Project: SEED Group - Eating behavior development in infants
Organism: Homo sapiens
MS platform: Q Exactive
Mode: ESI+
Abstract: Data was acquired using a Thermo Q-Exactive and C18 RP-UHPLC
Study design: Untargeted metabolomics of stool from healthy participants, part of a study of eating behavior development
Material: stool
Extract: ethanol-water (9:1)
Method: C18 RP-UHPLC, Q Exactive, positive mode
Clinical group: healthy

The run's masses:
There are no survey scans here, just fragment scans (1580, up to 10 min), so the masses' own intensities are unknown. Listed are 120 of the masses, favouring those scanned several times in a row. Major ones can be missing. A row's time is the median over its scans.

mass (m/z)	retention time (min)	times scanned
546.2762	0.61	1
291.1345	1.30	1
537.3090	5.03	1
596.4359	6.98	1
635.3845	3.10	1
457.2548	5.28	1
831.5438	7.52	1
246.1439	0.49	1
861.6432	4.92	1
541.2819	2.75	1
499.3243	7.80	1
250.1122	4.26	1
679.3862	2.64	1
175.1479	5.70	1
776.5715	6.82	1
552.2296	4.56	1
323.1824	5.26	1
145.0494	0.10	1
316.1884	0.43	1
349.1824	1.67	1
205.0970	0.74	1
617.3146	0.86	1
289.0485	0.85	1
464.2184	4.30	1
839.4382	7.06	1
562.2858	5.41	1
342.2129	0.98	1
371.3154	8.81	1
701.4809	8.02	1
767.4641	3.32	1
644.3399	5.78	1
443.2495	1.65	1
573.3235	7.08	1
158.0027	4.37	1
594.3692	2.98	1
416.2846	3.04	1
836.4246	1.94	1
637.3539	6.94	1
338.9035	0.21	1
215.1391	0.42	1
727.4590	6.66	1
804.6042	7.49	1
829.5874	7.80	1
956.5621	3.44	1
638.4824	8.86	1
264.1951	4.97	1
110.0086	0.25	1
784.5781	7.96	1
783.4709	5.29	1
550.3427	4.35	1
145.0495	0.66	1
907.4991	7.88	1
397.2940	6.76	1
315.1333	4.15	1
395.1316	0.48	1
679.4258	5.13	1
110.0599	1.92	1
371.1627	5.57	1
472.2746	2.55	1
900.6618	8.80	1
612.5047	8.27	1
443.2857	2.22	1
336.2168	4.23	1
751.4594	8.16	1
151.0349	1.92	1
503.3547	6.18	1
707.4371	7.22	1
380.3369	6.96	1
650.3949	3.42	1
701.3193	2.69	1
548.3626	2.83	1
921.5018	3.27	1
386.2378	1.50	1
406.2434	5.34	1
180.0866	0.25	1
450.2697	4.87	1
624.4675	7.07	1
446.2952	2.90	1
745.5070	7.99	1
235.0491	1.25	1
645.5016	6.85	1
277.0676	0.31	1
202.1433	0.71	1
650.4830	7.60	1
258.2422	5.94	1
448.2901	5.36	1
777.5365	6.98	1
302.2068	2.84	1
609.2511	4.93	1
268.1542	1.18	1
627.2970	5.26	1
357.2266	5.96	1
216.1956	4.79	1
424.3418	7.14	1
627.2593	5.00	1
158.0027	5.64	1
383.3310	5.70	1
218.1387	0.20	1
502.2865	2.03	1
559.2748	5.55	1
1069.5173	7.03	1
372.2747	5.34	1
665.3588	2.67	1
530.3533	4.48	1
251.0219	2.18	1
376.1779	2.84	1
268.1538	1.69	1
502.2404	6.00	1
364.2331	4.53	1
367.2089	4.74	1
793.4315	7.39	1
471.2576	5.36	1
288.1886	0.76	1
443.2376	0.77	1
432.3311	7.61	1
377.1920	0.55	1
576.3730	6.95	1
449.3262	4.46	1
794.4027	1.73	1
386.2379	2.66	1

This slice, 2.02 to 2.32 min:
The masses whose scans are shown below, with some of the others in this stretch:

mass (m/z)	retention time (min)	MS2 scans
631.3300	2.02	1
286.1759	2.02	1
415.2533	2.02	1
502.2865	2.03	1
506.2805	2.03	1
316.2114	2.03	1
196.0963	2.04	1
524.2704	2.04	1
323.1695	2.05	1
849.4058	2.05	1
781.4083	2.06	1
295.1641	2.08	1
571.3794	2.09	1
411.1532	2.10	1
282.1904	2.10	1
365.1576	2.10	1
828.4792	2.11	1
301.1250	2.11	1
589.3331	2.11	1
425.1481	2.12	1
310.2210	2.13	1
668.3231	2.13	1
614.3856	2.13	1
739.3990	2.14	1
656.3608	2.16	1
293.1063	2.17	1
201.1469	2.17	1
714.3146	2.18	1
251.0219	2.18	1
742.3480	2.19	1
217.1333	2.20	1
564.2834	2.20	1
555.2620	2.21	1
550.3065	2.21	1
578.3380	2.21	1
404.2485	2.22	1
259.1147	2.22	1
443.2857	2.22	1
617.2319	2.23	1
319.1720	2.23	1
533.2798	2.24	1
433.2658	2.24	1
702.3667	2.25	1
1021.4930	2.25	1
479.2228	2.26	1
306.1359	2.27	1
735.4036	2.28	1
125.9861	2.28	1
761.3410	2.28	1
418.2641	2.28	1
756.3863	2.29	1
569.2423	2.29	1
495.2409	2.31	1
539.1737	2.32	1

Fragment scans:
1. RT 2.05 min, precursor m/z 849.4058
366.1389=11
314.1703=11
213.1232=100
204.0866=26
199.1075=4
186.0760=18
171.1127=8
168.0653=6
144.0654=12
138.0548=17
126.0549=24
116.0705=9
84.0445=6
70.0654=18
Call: Low-mass fragments fit 171.1127 C8H15N2O2+, 168.0653 C8H10NO3+, 144.0654 C6H10NO3+, 138.0548 C7H8NO2+, 126.0549 C6H8NO2+, 116.0705 C5H10NO2+, 84.0445 C4H6NO+, 70.0654 C4H8N+. Commonly read as 70.0654 (proline immonium), though other structures fit.

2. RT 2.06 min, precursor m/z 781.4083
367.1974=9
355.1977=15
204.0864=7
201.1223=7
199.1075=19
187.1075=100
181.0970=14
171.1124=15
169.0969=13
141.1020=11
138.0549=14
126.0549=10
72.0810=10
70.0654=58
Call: Tentative composition C35H57N8O12+.
Assigned peaks: 70.0654 C4H8N+; 72.0810 C4H10N+; 126.0549 C6H8NO2+; 138.0549 C7H8NO2+; 141.1020 C7H13N2O+; 169.0969 C8H13N2O2+; 171.1124 C8H15N2O2+; 181.0970 C9H13N2O2+; 187.1075 C8H15N2O3+; 199.1075 C9H15N2O3+; 204.0864 C8H14NO5+

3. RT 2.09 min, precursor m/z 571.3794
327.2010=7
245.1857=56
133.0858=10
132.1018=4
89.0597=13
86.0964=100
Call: Candidate ion formulas, none certain: C26H55N2O11+ 0.19. Low-mass fragments fit 89.0597 C4H9O2+, 86.0964 C5H12N+. Commonly read as 86.0964 (leucine or isoleucine immonium), though other structures fit.

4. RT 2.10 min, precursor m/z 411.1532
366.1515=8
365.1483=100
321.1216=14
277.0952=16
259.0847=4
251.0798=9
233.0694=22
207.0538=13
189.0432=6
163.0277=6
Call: Candidate ion formulas, none certain: C14H27N4O8S+ 0.18. Neutral losses: CH2O2 to 365.1483.

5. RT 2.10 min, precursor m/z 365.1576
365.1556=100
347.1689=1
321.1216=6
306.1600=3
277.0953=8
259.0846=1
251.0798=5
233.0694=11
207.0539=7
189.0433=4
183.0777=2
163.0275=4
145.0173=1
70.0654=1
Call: Low-mass fragments fit 70.0654 C4H8N+.

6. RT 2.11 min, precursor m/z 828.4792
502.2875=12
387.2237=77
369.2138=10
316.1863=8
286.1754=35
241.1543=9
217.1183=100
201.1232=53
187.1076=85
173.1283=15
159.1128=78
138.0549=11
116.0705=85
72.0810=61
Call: Low-mass fragments fit 173.1283 C8H17N2O2+, 159.1128 C7H15N2O2+, 138.0549 C7H8NO2+, 116.0705 C5H10NO2+, 72.0810 C4H10N+.

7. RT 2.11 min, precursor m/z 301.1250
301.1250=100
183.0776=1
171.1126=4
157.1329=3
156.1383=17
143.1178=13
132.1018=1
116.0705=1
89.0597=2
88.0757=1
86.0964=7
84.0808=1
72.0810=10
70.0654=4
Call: Low-mass fragments fit 171.1126 C8H15N2O2+, 132.1018 C6H14NO2+, 89.0597 C4H9O2+, 88.0757 C4H10NO+, 86.0964 C5H12N+, 84.0808 C5H10N+, 72.0810 C4H10N+, 70.0654 C4H8N+. Commonly read as 86.0964 (leucine or isoleucine immonium), 70.0654 (proline immonium), though other structures fit.

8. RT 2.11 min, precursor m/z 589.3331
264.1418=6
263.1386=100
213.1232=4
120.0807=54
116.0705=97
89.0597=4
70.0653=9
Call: Low-mass fragments fit 120.0807 C8H10N+, 116.0705 C5H10NO2+, 70.0653 C4H8N+. Commonly read as 120.0807 (phenylalanine immonium), though other structures fit.

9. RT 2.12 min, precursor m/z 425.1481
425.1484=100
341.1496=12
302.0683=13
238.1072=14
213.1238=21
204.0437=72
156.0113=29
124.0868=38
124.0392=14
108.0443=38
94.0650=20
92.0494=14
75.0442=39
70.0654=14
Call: Likely formula C18H24N4O6S ([M+H]+, ion C18H25N4O6S+).
Assigned peaks: 70.0654 C4H8N+; 75.0442 C3H7O2+; 92.0494 C6H6N+; 94.0650 C6H8N+; 108.0443 C6H6NO+; 124.0392 C6H6NO2+; 124.0868 C6H10N3+; 156.0113 C6H6NO2S+; 213.1238 C10H17N2O3+; 238.1072 C12H16NO4+; 302.0683 C12H16NO6S+; 425.1484 C18H25N4O6S+ precursor
Candidates for C18H24N4O6S [M+H]+, with the chance of each: Cc1cc(C)nc(NS(=O)(=O)c2ccc(NC3OC(C)C(O)C(O)C3O)cc2)n1 (in silico), p=0.21; other, p=0.79

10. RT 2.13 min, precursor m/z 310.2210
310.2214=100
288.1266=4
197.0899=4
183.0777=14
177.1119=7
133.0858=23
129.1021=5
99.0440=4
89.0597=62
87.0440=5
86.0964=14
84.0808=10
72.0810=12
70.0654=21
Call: Tentative composition C14H32NO6+. This scan alone may not settle the call.
Assigned peaks: 70.0654 C4H8N+; 72.0810 C4H10N+; 84.0808 C5H10N+; 86.0964 C5H12N+; 87.0440 C4H7O2+; 89.0597 C4H9O2+; 99.0440 C5H7O2+; 177.1119 C8H17O4+; 310.2214 C14H32NO6+ precursor

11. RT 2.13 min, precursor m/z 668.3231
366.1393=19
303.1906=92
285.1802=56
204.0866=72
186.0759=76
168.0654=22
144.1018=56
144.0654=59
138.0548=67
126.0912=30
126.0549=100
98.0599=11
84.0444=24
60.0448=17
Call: Low-mass fragments fit 168.0654 C8H10NO3+, 144.1018 C7H14NO2+, 144.0654 C6H10NO3+, 138.0548 C7H8NO2+, 126.0912 C7H12NO+, 126.0549 C6H8NO2+, 98.0599 C5H8NO+, 84.0444 C4H6NO+, 60.0448 C2H6NO+. Commonly read as 84.0444 (glutamate or glutamine fragment), though other structures fit.

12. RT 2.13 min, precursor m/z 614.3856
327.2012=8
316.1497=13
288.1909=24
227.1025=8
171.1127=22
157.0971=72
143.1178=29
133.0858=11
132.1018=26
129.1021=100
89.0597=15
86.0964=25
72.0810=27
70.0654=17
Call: Low-mass fragments fit 171.1127 C8H15N2O2+, 157.0971 C7H13N2O2+, 143.1178 C7H15N2O+, 132.1018 C6H14NO2+, 129.1021 C6H13N2O+, 89.0597 C4H9O2+, 86.0964 C5H12N+, 72.0810 C4H10N+, 70.0654 C4H8N+. Commonly read as 89.0597 (polyethylene glycol unit), 86.0964 (leucine or isoleucine immonium), 70.0654 (proline immonium), though other structures fit.

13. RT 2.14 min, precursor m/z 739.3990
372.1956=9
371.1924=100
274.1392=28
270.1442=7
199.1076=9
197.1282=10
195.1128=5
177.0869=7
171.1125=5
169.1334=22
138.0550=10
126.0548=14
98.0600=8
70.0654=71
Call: Low-mass fragments fit 169.1334 C9H17N2O+, 138.0550 C7H8NO2+, 126.0548 C6H8NO2+, 98.0600 C5H8NO+, 70.0654 C4H8N+. Commonly read as 70.0654 (proline immonium), though other structures fit.

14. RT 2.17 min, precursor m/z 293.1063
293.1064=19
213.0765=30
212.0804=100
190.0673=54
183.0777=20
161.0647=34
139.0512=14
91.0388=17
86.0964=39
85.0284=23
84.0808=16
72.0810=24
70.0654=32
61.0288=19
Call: Neutral losses: C5H8O4 to 161.0647. Low-mass fragments fit 91.0388 C3H7O3+, 86.0964 C5H12N+, 85.0284 C4H5O2+, 84.0808 C5H10N+, 72.0810 C4H10N+, 70.0654 C4H8N+, 61.0288 C2H5O2+. Commonly read as 86.0964 (leucine or isoleucine immonium), 84.0808 (lysine or pipecolate immonium), 70.0654 (proline immonium), though other structures fit.

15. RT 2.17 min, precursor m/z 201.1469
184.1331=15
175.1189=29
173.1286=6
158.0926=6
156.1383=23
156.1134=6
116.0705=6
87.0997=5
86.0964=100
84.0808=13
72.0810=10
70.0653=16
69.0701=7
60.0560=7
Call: Low-mass fragments fit 173.1286 C8H17N2O2+, 156.1383 C9H18NO+, 69.0701 C5H9+.

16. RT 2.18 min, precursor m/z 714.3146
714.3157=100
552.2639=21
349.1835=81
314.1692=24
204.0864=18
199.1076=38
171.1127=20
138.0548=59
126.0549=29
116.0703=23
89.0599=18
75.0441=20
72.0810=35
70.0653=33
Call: Neutral losses: C6H10O5 to 552.2639. Low-mass fragments fit 171.1127 C8H15N2O2+, 138.0548 C7H8NO2+, 126.0549 C6H8NO2+, 116.0703 C5H10NO2+, 89.0599 C4H9O2+, 75.0441 C3H7O2+, 72.0810 C4H10N+, 70.0653 C4H8N+. Commonly read as 89.0599 (polyethylene glycol unit), 70.0653 (proline immonium), though other structures fit.

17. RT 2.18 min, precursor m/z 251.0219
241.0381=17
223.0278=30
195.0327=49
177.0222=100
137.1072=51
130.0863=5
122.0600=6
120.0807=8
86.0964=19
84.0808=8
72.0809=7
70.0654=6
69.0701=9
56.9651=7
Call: Probably not a sample metabolite as such: calcium adduct ion, CaC10H11O5+. This scan alone may not settle the call.

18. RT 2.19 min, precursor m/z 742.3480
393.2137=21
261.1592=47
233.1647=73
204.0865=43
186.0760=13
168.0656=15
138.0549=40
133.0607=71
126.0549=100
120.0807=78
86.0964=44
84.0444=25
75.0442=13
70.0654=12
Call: Candidate ion formulas, none certain: C45H48N3O7+ 0.09. Low-mass fragments fit 168.0656 C8H10NO3+, 138.0549 C7H8NO2+, 126.0549 C6H8NO2+, 120.0807 C8H10N+, 86.0964 C5H12N+, 84.0444 C4H6NO+, 75.0442 C3H7O2+, 70.0654 C4H8N+. Commonly read as 120.0807 (phenylalanine immonium), 86.0964 (leucine or isoleucine immonium), 84.0444 (glutamate or glutamine fragment), though other structures fit.

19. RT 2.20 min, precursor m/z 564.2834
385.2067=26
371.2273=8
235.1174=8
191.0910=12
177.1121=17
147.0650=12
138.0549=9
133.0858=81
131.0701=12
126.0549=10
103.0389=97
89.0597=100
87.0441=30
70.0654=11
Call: Candidate ion formulas, none certain: C26H46NO10S+ 0.28. Low-mass fragments fit 138.0549 C7H8NO2+, 131.0701 C6H11O3+, 126.0549 C6H8NO2+, 103.0389 C4H7O3+, 89.0597 C4H9O2+, 87.0441 C4H7O2+, 70.0654 C4H8N+. Commonly read as 89.0597 (polyethylene glycol unit), though other structures fit.

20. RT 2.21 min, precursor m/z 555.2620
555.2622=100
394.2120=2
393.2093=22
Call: Likely formula C22H44O14 ([M+Na]+, ion C22H44NaO14+).
Assigned peaks: 393.2093 C16H34NaO9+; 555.2622 C22H44NaO14+ precursor
Candidates for C22H44O14 [M+Na]+, with the chance of each: OCCOCCOCCOCCOCCOCCOCCOCCOC1OC(CO)C(O)C(O)C1O (in silico), p=0.18; other, p=0.82

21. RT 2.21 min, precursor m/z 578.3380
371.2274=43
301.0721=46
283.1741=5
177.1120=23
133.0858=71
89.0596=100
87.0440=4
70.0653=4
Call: Likely formula C28H44N6O7 ([M+H]+, ion C28H45N6O7+). The selected precursor is its M+1 isotope peak.

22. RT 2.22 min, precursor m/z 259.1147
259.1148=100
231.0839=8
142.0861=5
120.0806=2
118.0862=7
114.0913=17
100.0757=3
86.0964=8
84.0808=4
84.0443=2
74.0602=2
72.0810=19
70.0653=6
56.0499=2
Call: Neutral losses: C2H4 to 231.0839. Low-mass fragments fit 142.0861 C7H12NO2+, 120.0806 C8H10N+, 118.0862 C5H12NO2+, 114.0913 C6H12NO+, 100.0757 C5H10NO+, 86.0964 C5H12N+, 84.0808 C5H10N+, 84.0443 C4H6NO+, 74.0602 C3H8NO+, 56.0499 C3H6N+. Commonly read as 86.0964 (leucine or isoleucine immonium), 84.0808 (lysine or pipecolate immonium), though other structures fit.

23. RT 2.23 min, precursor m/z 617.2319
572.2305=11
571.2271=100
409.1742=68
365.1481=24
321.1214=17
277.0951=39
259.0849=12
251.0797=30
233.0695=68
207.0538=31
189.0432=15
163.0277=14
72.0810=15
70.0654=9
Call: Neutral losses: CH2O2 to 571.2271. Low-mass fragments fit 72.0810 C4H10N+, 70.0654 C4H8N+.

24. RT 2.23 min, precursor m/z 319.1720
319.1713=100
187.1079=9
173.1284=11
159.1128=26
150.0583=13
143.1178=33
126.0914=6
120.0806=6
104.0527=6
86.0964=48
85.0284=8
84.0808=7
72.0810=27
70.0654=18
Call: Candidate ion formulas, none certain: C11H23N6O5+ 0.08. Low-mass fragments fit 173.1284 C8H17N2O2+, 120.0806 C8H10N+, 86.0964 C5H12N+, 85.0284 C4H5O2+, 84.0808 C5H10N+, 72.0810 C4H10N+, 70.0654 C4H8N+. Commonly read as 86.0964 (leucine or isoleucine immonium), 70.0654 (proline immonium), though other structures fit.

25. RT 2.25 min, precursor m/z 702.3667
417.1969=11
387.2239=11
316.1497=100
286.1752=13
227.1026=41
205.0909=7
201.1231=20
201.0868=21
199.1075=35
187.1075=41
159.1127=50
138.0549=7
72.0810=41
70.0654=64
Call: Tentative composition C30H52N7O12+.
Assigned peaks: 70.0654 C4H8N+; 72.0810 C4H10N+; 138.0549 C7H8NO2+; 159.1127 C7H15N2O2+; 187.1075 C8H15N2O3+; 199.1075 C9H15N2O3+; 201.0868 C8H13N2O4+; 201.1231 C9H17N2O3+; 227.1026 C10H15N2O4+; 286.1752 C13H24N3O4+; 316.1497 C13H22N3O6+

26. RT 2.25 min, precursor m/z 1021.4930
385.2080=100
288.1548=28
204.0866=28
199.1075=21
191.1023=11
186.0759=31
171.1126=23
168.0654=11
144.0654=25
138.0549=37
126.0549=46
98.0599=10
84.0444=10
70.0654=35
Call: Low-mass fragments fit 171.1126 C8H15N2O2+, 168.0654 C8H10NO3+, 144.0654 C6H10NO3+, 138.0549 C7H8NO2+, 126.0549 C6H8NO2+, 98.0599 C5H8NO+, 84.0444 C4H6NO+, 70.0654 C4H8N+. Commonly read as 70.0654 (proline immonium), though other structures fit.

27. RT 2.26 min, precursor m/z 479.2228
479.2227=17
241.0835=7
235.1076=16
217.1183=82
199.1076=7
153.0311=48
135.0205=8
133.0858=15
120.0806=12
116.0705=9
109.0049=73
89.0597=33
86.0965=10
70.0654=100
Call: Low-mass fragments fit 120.0806 C8H10N+, 116.0705 C5H10NO2+, 89.0597 C4H9O2+, 86.0965 C5H12N+, 70.0654 C4H8N+. Commonly read as 89.0597 (polyethylene glycol unit), 70.0654 (proline immonium), though other structures fit.

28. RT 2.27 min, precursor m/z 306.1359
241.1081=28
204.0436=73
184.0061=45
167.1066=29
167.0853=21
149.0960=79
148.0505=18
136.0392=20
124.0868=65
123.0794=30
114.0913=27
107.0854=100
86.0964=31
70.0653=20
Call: Likely formula C13H23NO5S ([M+H]+, ion C13H24NO5S+). Likely class: Carboxylic acids and derivatives.
Assigned peaks: 70.0653 C4H8N+; 86.0964 C5H12N+; 107.0854 C8H11+; 114.0913 C6H12NO+; 123.0794 C8H11O+; 136.0392 C7H6NO2+; 149.0960 C10H13O+; 167.0853 C13H11+; 167.1066 C10H15O2+

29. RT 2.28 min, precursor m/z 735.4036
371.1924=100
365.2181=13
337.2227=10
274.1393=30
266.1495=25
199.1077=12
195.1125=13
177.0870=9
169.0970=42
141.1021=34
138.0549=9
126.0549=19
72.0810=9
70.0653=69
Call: Tentative composition C34H55N8O10+. Likely class: Polypeptides.
Assigned peaks: 70.0653 C4H8N+; 72.0810 C4H10N+; 126.0549 C6H8NO2+; 138.0549 C7H8NO2+; 141.1021 C7H13N2O+; 169.0970 C8H13N2O2+; 177.0870 C6H13N2O4+; 195.1125 C10H15N2O2+; 199.1077 C9H15N2O3+; 266.1495 C13H20N3O3+; 274.1393 C11H20N3O5+

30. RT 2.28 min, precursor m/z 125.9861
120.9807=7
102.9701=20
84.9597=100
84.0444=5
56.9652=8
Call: Probably not a sample metabolite as such: calcium adduct ion, CaC3H4NO2+.

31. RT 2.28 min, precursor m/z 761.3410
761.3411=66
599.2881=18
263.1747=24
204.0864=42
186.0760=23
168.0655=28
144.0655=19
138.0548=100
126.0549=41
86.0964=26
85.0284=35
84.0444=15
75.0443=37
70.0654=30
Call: Neutral losses: C6H10O5 to 599.2881. Low-mass fragments fit 168.0655 C8H10NO3+, 144.0655 C6H10NO3+, 138.0548 C7H8NO2+, 126.0549 C6H8NO2+, 86.0964 C5H12N+, 85.0284 C4H5O2+, 84.0444 C4H6NO+, 75.0443 C3H7O2+, 70.0654 C4H8N+. Commonly read as 86.0964 (leucine or isoleucine immonium), 84.0444 (glutamate or glutamine fragment), 70.0654 (proline immonium), though other structures fit.

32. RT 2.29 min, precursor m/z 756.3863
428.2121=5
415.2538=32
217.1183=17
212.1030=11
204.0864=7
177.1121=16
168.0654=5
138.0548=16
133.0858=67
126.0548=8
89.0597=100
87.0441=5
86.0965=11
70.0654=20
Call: Low-mass fragments fit 138.0548 C7H8NO2+, 126.0548 C6H8NO2+, 89.0597 C4H9O2+, 87.0441 C4H7O2+, 86.0965 C5H12N+, 70.0654 C4H8N+. Commonly read as 89.0597 (polyethylene glycol unit), 70.0654 (proline immonium), though other structures fit.

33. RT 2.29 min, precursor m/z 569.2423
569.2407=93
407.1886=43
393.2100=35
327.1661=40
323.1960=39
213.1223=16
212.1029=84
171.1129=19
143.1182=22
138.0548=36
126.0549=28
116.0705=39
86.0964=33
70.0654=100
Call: Neutral losses: C6H10O5 to 407.1886, C6H8O6 to 393.2100. Low-mass fragments fit 171.1129 C8H15N2O2+, 143.1182 C7H15N2O+, 138.0548 C7H8NO2+, 126.0549 C6H8NO2+, 116.0705 C5H10NO2+, 86.0964 C5H12N+, 70.0654 C4H8N+. Commonly read as 86.0964 (leucine or isoleucine immonium), 70.0654 (proline immonium), though other structures fit.

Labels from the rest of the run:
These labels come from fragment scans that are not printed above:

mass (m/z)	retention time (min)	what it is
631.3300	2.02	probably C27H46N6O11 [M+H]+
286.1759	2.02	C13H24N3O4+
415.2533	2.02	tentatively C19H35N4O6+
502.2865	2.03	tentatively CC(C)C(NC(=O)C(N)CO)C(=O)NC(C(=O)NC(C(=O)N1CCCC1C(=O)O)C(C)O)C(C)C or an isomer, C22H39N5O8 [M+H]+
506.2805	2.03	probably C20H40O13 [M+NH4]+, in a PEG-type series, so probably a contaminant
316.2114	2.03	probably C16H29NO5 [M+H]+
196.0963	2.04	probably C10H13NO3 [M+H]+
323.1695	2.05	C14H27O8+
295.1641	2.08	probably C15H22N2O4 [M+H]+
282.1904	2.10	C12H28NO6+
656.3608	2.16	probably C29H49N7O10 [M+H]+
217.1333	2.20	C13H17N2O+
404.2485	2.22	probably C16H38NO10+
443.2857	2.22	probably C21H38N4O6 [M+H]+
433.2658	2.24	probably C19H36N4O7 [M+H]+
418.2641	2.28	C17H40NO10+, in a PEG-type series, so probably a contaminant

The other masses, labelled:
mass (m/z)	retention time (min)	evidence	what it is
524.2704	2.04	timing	probably [M+Na]+ of the molecule that gives 502.2865 (C22H39N5O8)
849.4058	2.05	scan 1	unassigned
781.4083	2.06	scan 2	tentatively C35H57N8O12+
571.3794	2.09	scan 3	unassigned
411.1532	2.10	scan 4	unassigned
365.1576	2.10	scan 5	unassigned
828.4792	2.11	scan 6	unassigned
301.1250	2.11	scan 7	unassigned
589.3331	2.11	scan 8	unassigned
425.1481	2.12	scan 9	probably C18H24N4O6S [M+H]+
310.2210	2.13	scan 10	tentatively C14H32NO6+
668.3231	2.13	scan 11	unassigned
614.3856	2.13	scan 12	unassigned
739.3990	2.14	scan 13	unassigned
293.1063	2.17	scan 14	unassigned
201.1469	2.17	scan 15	unassigned
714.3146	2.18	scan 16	unassigned
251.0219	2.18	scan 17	probably a calcium adduct ion
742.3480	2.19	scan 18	unassigned
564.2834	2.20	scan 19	unassigned
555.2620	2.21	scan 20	probably C22H44O14 [M+Na]+
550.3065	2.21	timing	probably [M+NH4]+ of the molecule that gives 555.2620 (C22H44O14)
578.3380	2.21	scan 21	perhaps an isotope peak of C28H45N6O7+
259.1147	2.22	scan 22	unassigned
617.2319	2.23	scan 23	unassigned
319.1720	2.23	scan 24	unassigned
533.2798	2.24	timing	probably [M+H]+ of the molecule that gives 555.2620 (C22H44O14)
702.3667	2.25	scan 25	tentatively C30H52N7O12+
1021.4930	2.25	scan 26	unassigned
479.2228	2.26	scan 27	unassigned
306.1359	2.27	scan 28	probably C13H23NO5S [M+H]+
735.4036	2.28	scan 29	tentatively C34H55N8O10+
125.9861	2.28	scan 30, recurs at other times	probably a calcium adduct ion (perhaps background, or a peak's tail)
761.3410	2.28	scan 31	unassigned
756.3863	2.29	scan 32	unassigned
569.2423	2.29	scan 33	unassigned
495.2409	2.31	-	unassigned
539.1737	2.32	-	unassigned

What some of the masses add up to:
- At 2.03 min, 2 masses probably come from one molecule, tentatively CC(C)C(NC(=O)C(N)CO)C(=O)NC(C(=O)NC(C(=O)N1CCCC1C(=O)O)C(C)O)C(C)C or an isomer (C22H39N5O8): 502.2865 [M+H]+ and 524.2704 [M+Na]+.
- At 2.21 min, 3 masses probably come from one molecule, C22H44O14: 555.2620 [M+Na]+, 533.2798 [M+H]+ and 550.3065 [M+NH4]+.